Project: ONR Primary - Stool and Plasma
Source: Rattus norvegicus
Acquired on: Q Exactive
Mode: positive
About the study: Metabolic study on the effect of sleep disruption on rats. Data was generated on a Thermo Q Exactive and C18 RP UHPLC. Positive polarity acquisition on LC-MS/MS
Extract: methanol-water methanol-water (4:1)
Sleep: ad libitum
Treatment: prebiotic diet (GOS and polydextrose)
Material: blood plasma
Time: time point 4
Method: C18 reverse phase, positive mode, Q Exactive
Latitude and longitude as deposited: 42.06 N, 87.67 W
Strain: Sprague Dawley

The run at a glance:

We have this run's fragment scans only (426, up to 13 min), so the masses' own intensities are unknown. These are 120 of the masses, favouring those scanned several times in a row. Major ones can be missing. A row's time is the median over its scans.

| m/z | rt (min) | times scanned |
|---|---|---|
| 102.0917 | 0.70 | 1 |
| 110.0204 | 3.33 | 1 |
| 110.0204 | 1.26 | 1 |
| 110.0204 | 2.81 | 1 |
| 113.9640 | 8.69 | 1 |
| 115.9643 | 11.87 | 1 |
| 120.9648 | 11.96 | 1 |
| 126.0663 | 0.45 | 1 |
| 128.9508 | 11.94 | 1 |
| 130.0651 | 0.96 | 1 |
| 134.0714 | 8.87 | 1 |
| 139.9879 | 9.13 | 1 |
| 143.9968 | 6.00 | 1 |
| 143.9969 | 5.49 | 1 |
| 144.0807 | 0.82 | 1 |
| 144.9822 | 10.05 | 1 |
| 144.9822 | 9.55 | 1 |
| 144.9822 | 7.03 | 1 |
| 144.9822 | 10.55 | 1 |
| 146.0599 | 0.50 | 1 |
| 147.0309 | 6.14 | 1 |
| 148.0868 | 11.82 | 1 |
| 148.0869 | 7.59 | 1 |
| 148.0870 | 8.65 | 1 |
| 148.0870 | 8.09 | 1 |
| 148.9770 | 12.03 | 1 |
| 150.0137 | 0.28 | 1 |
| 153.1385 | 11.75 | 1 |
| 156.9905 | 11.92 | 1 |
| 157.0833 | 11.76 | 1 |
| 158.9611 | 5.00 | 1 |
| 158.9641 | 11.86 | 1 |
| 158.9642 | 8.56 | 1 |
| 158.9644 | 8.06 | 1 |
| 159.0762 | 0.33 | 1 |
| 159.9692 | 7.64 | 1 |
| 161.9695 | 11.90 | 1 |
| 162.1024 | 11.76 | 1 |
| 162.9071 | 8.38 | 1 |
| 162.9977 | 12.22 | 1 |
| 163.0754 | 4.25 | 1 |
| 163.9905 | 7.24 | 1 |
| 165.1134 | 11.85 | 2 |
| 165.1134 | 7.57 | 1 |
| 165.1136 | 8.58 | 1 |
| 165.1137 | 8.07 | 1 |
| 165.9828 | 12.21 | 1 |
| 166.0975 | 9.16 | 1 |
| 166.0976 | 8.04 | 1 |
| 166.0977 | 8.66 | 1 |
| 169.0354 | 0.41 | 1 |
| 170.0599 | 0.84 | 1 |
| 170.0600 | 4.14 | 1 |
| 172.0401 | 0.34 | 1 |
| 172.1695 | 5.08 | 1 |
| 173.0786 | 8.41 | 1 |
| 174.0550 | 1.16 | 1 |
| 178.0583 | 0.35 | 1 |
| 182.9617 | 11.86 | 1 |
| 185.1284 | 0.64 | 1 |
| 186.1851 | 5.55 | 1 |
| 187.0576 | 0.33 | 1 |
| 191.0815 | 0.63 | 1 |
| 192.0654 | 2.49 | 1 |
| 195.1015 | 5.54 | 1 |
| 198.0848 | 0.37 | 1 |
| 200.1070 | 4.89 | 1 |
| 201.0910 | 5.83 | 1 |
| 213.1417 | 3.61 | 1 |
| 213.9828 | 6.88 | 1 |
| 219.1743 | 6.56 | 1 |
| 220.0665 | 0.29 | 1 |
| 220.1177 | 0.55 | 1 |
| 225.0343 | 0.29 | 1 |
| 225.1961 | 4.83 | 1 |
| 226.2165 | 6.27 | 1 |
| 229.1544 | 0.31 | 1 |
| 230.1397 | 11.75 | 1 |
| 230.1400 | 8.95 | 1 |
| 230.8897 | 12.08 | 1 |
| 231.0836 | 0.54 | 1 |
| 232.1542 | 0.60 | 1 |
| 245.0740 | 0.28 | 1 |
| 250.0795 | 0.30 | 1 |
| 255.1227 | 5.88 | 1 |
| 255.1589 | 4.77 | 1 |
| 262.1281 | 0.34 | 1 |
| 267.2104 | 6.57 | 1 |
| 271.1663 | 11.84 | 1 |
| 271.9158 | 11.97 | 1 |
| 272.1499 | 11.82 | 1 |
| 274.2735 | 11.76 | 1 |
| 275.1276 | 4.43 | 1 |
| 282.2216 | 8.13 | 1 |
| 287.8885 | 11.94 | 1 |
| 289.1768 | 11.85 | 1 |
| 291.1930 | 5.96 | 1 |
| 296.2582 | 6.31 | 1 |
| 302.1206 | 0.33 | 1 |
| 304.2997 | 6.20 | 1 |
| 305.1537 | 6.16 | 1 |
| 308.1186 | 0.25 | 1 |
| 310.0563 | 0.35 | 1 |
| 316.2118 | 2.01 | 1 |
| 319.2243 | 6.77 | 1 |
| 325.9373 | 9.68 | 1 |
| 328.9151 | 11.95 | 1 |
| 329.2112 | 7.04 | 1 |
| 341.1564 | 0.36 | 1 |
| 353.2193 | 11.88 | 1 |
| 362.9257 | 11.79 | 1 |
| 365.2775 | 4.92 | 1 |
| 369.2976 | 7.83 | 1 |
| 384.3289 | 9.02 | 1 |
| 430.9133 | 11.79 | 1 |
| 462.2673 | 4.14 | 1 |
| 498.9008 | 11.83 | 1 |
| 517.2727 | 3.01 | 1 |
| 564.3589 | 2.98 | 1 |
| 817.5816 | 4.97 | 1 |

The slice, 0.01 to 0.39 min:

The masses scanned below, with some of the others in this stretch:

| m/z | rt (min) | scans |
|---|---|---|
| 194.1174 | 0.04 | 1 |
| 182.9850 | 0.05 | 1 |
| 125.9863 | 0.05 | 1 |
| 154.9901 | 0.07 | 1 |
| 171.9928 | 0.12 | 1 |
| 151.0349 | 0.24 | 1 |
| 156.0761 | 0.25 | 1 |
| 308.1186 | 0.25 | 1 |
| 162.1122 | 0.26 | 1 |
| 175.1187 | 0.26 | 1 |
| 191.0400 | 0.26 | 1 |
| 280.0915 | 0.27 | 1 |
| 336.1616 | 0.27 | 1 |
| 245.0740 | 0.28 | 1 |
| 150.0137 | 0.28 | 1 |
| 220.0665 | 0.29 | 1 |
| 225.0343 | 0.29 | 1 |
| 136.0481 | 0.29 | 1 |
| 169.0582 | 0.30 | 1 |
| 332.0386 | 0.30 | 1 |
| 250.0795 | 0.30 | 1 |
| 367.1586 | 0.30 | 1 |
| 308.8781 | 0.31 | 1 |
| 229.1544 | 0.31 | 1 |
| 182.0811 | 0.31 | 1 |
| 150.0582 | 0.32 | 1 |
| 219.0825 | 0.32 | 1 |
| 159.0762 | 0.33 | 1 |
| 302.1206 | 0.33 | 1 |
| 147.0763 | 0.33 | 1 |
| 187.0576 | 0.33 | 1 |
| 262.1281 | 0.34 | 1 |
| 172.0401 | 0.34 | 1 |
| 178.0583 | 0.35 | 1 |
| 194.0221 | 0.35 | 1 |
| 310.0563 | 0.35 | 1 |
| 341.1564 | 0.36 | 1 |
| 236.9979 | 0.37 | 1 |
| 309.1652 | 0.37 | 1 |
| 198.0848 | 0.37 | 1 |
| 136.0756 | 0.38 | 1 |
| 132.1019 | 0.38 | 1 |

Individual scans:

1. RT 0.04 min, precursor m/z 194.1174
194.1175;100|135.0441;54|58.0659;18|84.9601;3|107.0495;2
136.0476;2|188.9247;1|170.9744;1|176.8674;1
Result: Losses from the precursor: C3H9N to 135.0441. Fragment formulas: 135.0441 C8H7O2+, 107.0495 C7H7O+, 58.0659 C3H8N+. Tentatively (4-carboxyphenyl)methyl-trimethylazanium, C[N+](C)(C)Cc1ccc(C(=O)O)cc1 (C11H16NO2, [M]+).
Structure candidates for C11H16NO2 [M]+, most likely first:
(4-carboxyphenyl)methyl-trimethylazanium, C[N+](C)(C)Cc1ccc(C(=O)O)cc1: 0.57
(3-carboxyphenyl)methyl-trimethylazanium, C[N+](C)(C)Cc1cccc(C(=O)O)c1: 0.06
none of these: 0.37

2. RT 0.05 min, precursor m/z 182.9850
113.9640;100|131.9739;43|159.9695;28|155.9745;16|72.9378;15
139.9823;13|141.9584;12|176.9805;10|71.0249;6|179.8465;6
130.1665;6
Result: Reads as inorganic or metal-containing ion.

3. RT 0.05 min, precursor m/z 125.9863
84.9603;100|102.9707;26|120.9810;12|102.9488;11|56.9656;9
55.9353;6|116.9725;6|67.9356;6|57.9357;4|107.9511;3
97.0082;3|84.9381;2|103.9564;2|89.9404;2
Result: Reads as inorganic or metal-containing ion.

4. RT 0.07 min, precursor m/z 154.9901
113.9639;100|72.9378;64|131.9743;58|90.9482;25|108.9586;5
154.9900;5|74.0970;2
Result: Reads as inorganic or metal-containing ion.

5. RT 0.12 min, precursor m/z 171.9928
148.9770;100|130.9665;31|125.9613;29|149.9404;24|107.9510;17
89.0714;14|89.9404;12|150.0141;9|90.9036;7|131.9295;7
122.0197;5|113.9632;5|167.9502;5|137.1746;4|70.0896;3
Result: Reads as inorganic or metal-containing ion.

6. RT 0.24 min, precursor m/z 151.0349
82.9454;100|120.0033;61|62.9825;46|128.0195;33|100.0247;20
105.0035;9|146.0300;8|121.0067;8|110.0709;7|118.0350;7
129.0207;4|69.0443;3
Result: Reads as magnesium adduct ion (MgC5H7N2O2+). This scan alone may not settle the call.

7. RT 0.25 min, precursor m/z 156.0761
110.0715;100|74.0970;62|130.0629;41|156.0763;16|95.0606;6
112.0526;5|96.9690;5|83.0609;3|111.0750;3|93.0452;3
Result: Losses from the precursor: CH2O2 to 110.0715. Best ion formula, uncertain: C6H10N3O2+. This scan alone may not settle the call.

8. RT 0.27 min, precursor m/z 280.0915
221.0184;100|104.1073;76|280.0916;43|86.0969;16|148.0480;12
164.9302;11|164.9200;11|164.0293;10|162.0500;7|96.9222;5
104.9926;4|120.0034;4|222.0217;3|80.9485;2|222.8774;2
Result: Losses from the precursor: C3H9N to 221.0184. Assigned ions: 221.0184 C5H11NaO6P+, 104.1073 C5H14NO+, 86.0969 C5H12N+. Likely Glycero-3-phosphocholine, C[N+](C)(C)CCOP(=O)([O-])OCC(O)CO (C8H20NO6P, [M+Na]+). Class: Glycerophospholipids.
Structure candidates for C8H20NO6P [M+Na]+, most likely first:
Glycero-3-phosphocholine, C[N+](C)(C)CCOP(=O)([O-])OCC(O)CO: 0.86
beta-glycerylphosphocholine, C[N+](C)(C)CCOP(=O)([O-])OC(CO)CO: 0.03
none of these: 0.11

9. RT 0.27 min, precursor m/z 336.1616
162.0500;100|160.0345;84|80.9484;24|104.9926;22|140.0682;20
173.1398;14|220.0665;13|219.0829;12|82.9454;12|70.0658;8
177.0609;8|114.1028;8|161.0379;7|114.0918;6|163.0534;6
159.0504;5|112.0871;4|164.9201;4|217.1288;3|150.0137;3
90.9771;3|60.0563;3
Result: Small ions: 114.1028 C5H12N3+, 114.0918 C6H12NO+.

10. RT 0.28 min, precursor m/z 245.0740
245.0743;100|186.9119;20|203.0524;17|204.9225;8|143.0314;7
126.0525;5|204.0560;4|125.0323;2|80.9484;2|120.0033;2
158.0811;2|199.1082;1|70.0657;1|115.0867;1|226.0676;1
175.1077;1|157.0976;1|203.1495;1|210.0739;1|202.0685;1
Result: Peaks explained: 203.0524 C6H12NaO6+, 143.0314 C4H8NaO4+, 126.0525 C4H9NNaO2+. Likely formula C7H14N2O6 ([M+Na]+, ion C7H14N2NaO6+).
Structure candidates for C7H14N2O6 [M+Na]+, most likely first:
Antibiotic SF 1933, NC(=O)NC(C=O)C(O)C(O)C(O)CO: 0.08
[(2S,3R,4R,5R)-2,3,4,5,6-pentahydroxyhexylidene]urea, NC(=O)N=CC(O)C(O)C(O)C(O)CO: 0.04
none of these: 0.88

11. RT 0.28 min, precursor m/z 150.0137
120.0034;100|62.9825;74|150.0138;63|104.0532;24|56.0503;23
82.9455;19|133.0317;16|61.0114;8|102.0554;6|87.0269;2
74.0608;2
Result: Losses from the precursor: CH2O to 120.0034.

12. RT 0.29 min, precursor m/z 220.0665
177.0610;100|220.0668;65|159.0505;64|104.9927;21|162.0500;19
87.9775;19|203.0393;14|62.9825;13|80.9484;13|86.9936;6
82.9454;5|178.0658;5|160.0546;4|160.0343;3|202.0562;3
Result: Losses from the precursor: NH3 to 203.0393, HNCO to 177.0610.

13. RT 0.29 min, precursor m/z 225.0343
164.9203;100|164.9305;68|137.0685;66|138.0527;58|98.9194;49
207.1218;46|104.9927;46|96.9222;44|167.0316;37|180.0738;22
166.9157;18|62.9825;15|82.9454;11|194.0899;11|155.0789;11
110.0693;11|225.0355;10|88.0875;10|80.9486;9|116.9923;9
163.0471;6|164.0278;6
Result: Reads as inorganic or metal-containing ion. This scan alone may not settle the call.

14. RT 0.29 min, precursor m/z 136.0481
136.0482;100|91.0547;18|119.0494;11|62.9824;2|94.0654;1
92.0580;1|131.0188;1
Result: Ion formula C4H7N3NaO+; adduct and structure open. Another ion of the same compound would help confirm this.

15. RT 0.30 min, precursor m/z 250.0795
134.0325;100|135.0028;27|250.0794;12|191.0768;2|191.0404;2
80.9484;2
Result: [M+Na]+ of C9H13N3O4; a weak lead is Deoxycytidine, N=c1ccn(C2CC(O)C(CO)O2)c(O)n1 or something close to it.
Structure candidates for C9H13N3O4 [M+Na]+, most likely first:
Deoxycytidine, N=c1ccn(C2CC(O)C(CO)O2)c(O)n1: 0.49
none of these: 0.51

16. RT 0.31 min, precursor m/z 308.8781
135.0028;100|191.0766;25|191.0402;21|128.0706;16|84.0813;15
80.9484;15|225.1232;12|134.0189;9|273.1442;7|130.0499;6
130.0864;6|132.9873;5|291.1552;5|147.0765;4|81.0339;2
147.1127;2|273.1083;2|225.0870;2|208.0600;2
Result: Small ions: 84.0813 C5H10N+.

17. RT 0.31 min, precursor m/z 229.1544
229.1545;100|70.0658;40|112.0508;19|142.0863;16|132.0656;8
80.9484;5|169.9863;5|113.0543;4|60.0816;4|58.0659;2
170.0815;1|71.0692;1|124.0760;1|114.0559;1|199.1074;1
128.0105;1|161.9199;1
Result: Assigned ions: 142.0863 C7H12NO2+, 132.0656 C5H10NO3+, 70.0658 C4H8N+, 60.0816 C3H10N+. Likely Tmap, CC(C(=O)N1CCCC1C(=O)[O-])[N+](C)(C)C (C11H21N2O3, [M]+).
Structure candidates for C11H20N2O3 [M]+, most likely first:
Tmap, CC(C(=O)N1CCCC1C(=O)[O-])[N+](C)(C)C: 0.70
none of these: 0.30

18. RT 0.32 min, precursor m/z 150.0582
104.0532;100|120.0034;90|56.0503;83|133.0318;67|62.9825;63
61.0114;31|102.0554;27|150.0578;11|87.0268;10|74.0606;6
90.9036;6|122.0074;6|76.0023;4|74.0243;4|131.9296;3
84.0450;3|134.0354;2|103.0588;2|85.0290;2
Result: Losses from the precursor: NH3 to 133.0318, CH2O2 to 104.0532, CH4S to 102.0554. Fragment formulas: 133.0318 C5H9O2S+, 104.0532 C4H10NS+, 61.0114 C2H5S+, 56.0503 C3H6N+. Likely Methionine, CSCCC(N)C(=O)O (C5H11NO2S, [M+H]+). Class: Carboxylic acids and derivatives.
Structure candidates for C5H11NO2S [M+H]+, most likely first:
Methionine, CSCCC(N)C(=O)O: 0.88
none of these: 0.12

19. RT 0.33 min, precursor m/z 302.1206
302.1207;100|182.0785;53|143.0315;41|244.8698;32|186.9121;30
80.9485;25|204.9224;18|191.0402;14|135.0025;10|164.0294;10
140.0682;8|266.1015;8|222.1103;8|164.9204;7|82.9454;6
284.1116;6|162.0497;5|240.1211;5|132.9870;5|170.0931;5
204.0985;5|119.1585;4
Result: Losses from the precursor: C6H10O5 to 140.0682. Peaks explained: 222.1103 C10H17NNaO3+, 182.0785 C7H13NNaO3+, 143.0315 C4H8NaO4+, 140.0682 C5H11NNaO2+. Likely formula C11H21NO7 ([M+Na]+, ion C11H21NNaO7+).

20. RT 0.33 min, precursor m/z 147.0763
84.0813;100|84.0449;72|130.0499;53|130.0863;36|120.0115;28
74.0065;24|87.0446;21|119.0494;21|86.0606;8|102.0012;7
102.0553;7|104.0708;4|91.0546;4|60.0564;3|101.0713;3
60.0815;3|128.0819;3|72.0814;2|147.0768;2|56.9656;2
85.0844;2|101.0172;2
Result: Losses from the precursor: NH3 to 130.0499. Assigned product ions: 130.0499 C5H8NO3+, 87.0446 C4H7O2+, 86.0606 C4H8NO+, 84.0449 C4H6NO+. Likely Glutamine, NC(=O)CCC(N)C(=O)O (C5H10N2O3, [M+H]+).

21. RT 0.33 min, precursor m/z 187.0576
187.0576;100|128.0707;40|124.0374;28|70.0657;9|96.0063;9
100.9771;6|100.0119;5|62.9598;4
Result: No annotation.

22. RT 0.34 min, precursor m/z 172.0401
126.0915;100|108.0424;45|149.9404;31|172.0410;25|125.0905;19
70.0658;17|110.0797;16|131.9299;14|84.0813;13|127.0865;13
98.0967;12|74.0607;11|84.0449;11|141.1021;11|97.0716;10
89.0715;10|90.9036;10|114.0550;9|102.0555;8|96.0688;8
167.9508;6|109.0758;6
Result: Comes out with scan 18, and the two masses fit one molecule, C5H11NO2S, as [M+H]+ there and [M+Na]+ here. That would make the ion C5H11NNaO2S+.

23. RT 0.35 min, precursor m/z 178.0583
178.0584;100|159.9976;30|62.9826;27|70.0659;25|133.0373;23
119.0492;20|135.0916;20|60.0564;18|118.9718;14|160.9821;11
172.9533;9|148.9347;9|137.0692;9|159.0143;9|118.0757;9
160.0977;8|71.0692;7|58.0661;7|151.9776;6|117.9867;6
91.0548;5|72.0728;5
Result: Losses from the precursor: CH3NO to 133.0373. Peaks explained: 133.0373 C5H6N2NaO+, 70.0659 C4H8N+, 58.0661 C3H8N+. Best ion formula, uncertain: C6H9N3NaO2+.

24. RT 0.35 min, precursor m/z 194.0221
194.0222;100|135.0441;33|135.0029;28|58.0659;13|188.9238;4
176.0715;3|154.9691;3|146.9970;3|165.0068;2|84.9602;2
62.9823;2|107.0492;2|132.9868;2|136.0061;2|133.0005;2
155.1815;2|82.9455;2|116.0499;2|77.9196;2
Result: Elutes with scan 18, and together they fit one molecule, C5H11NO2S, as [M+H]+ there and [M+2Na-H]+ here. Going by this scan only: No annotation.

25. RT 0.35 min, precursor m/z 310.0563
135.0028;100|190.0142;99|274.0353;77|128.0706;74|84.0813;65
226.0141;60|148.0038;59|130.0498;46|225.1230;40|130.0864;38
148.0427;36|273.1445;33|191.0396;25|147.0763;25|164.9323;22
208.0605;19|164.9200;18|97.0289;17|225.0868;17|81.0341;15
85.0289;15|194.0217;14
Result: Losses from the precursor: 2 H2O to 274.0353, C6H10O5 to 148.0038. Best ion formula, uncertain: C8H17NNaO8S+. The call may need more than this one scan.

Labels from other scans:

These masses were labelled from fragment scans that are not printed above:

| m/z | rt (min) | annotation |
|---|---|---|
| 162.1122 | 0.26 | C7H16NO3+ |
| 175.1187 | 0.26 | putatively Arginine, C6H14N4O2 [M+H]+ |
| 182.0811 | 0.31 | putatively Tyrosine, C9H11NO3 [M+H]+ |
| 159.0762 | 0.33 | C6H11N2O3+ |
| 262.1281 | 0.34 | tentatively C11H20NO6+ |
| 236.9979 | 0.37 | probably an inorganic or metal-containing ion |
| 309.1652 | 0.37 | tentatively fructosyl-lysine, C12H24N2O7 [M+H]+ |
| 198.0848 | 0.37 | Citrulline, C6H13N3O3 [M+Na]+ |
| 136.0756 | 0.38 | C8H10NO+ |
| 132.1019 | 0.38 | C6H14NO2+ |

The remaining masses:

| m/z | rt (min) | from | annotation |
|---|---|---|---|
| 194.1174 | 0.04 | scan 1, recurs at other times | tentatively (4-carboxyphenyl)methyl-trimethylazanium, C11H16NO2 [M]+, usually a lab contaminant (perhaps background, or a peak's tail) |
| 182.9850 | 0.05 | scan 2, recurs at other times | probably an inorganic or metal-containing ion (perhaps background, or a peak's tail) |
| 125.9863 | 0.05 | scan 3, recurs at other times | probably an inorganic or metal-containing ion (perhaps background, or a peak's tail) |
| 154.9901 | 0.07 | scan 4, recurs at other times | probably an inorganic or metal-containing ion (perhaps background, or a peak's tail) |
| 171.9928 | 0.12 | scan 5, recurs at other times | probably an inorganic or metal-containing ion (perhaps background, or a peak's tail) |
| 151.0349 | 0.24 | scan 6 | probably a magnesium adduct ion |
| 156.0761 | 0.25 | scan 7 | tentatively C6H10N3O2+ |
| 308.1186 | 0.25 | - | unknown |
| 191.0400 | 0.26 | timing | probably [M+2Na-H]+ of the molecule that gives 147.0763 (likely Glutamine) |
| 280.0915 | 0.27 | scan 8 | likely Glycero-3-phosphocholine, C8H20NO6P [M+Na]+ |
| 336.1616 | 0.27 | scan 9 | unknown |
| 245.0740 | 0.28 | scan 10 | probably C7H14N2O6 [M+Na]+ |
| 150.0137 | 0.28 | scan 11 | unknown |
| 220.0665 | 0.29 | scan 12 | unknown |
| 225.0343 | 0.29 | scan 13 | probably an inorganic or metal-containing ion |
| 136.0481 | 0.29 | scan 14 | probably C4H7N3NaO+ |
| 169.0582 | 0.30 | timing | probably [M+Na]+ of the molecule that gives 147.0763 (likely Glutamine) |
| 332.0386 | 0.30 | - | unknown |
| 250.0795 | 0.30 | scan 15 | tentatively Deoxycytidine or an isomer, C9H13N3O4 [M+Na]+ |
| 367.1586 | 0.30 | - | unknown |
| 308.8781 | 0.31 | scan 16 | unknown |
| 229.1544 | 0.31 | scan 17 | likely Tmap, C11H21N2O3 [M]+ |
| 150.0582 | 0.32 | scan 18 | likely Methionine, C5H11NO2S [M+H]+ |
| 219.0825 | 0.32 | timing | probably [M+2Na-H]+ of the molecule that gives 175.1187 (putatively Arginine) |
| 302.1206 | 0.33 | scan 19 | probably C11H21NO7 [M+Na]+ |
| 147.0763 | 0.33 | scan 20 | likely Glutamine, C5H10N2O3 [M+H]+ |
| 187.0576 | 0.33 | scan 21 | unknown |
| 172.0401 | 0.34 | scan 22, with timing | probably [M+Na]+ of the molecule that gives 150.0582 (likely Methionine) |
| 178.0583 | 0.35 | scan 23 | tentatively C6H9N3NaO2+ |
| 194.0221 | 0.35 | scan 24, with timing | probably [M+2Na-H]+ of the molecule that gives 150.0582 (likely Methionine) |
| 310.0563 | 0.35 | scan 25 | tentatively C8H17NNaO8S+ |
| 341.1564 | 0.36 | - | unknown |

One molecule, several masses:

- At 0.26 min, 2 masses probably come from one molecule, putatively Arginine (C6H14N4O2): 175.1187 [M+H]+ and 219.0825 [M+2Na-H]+.
- At 0.32 min, 3 masses probably come from one molecule, likely Methionine (C5H11NO2S): 150.0582 [M+H]+, 172.0401 [M+Na]+ and 194.0221 [M+2Na-H]+.
- At 0.33 min, 3 masses probably come from one molecule, likely Glutamine (C5H10N2O3): 147.0763 [M+H]+, 169.0582 [M+Na]+ and 191.0400 [M+2Na-H]+.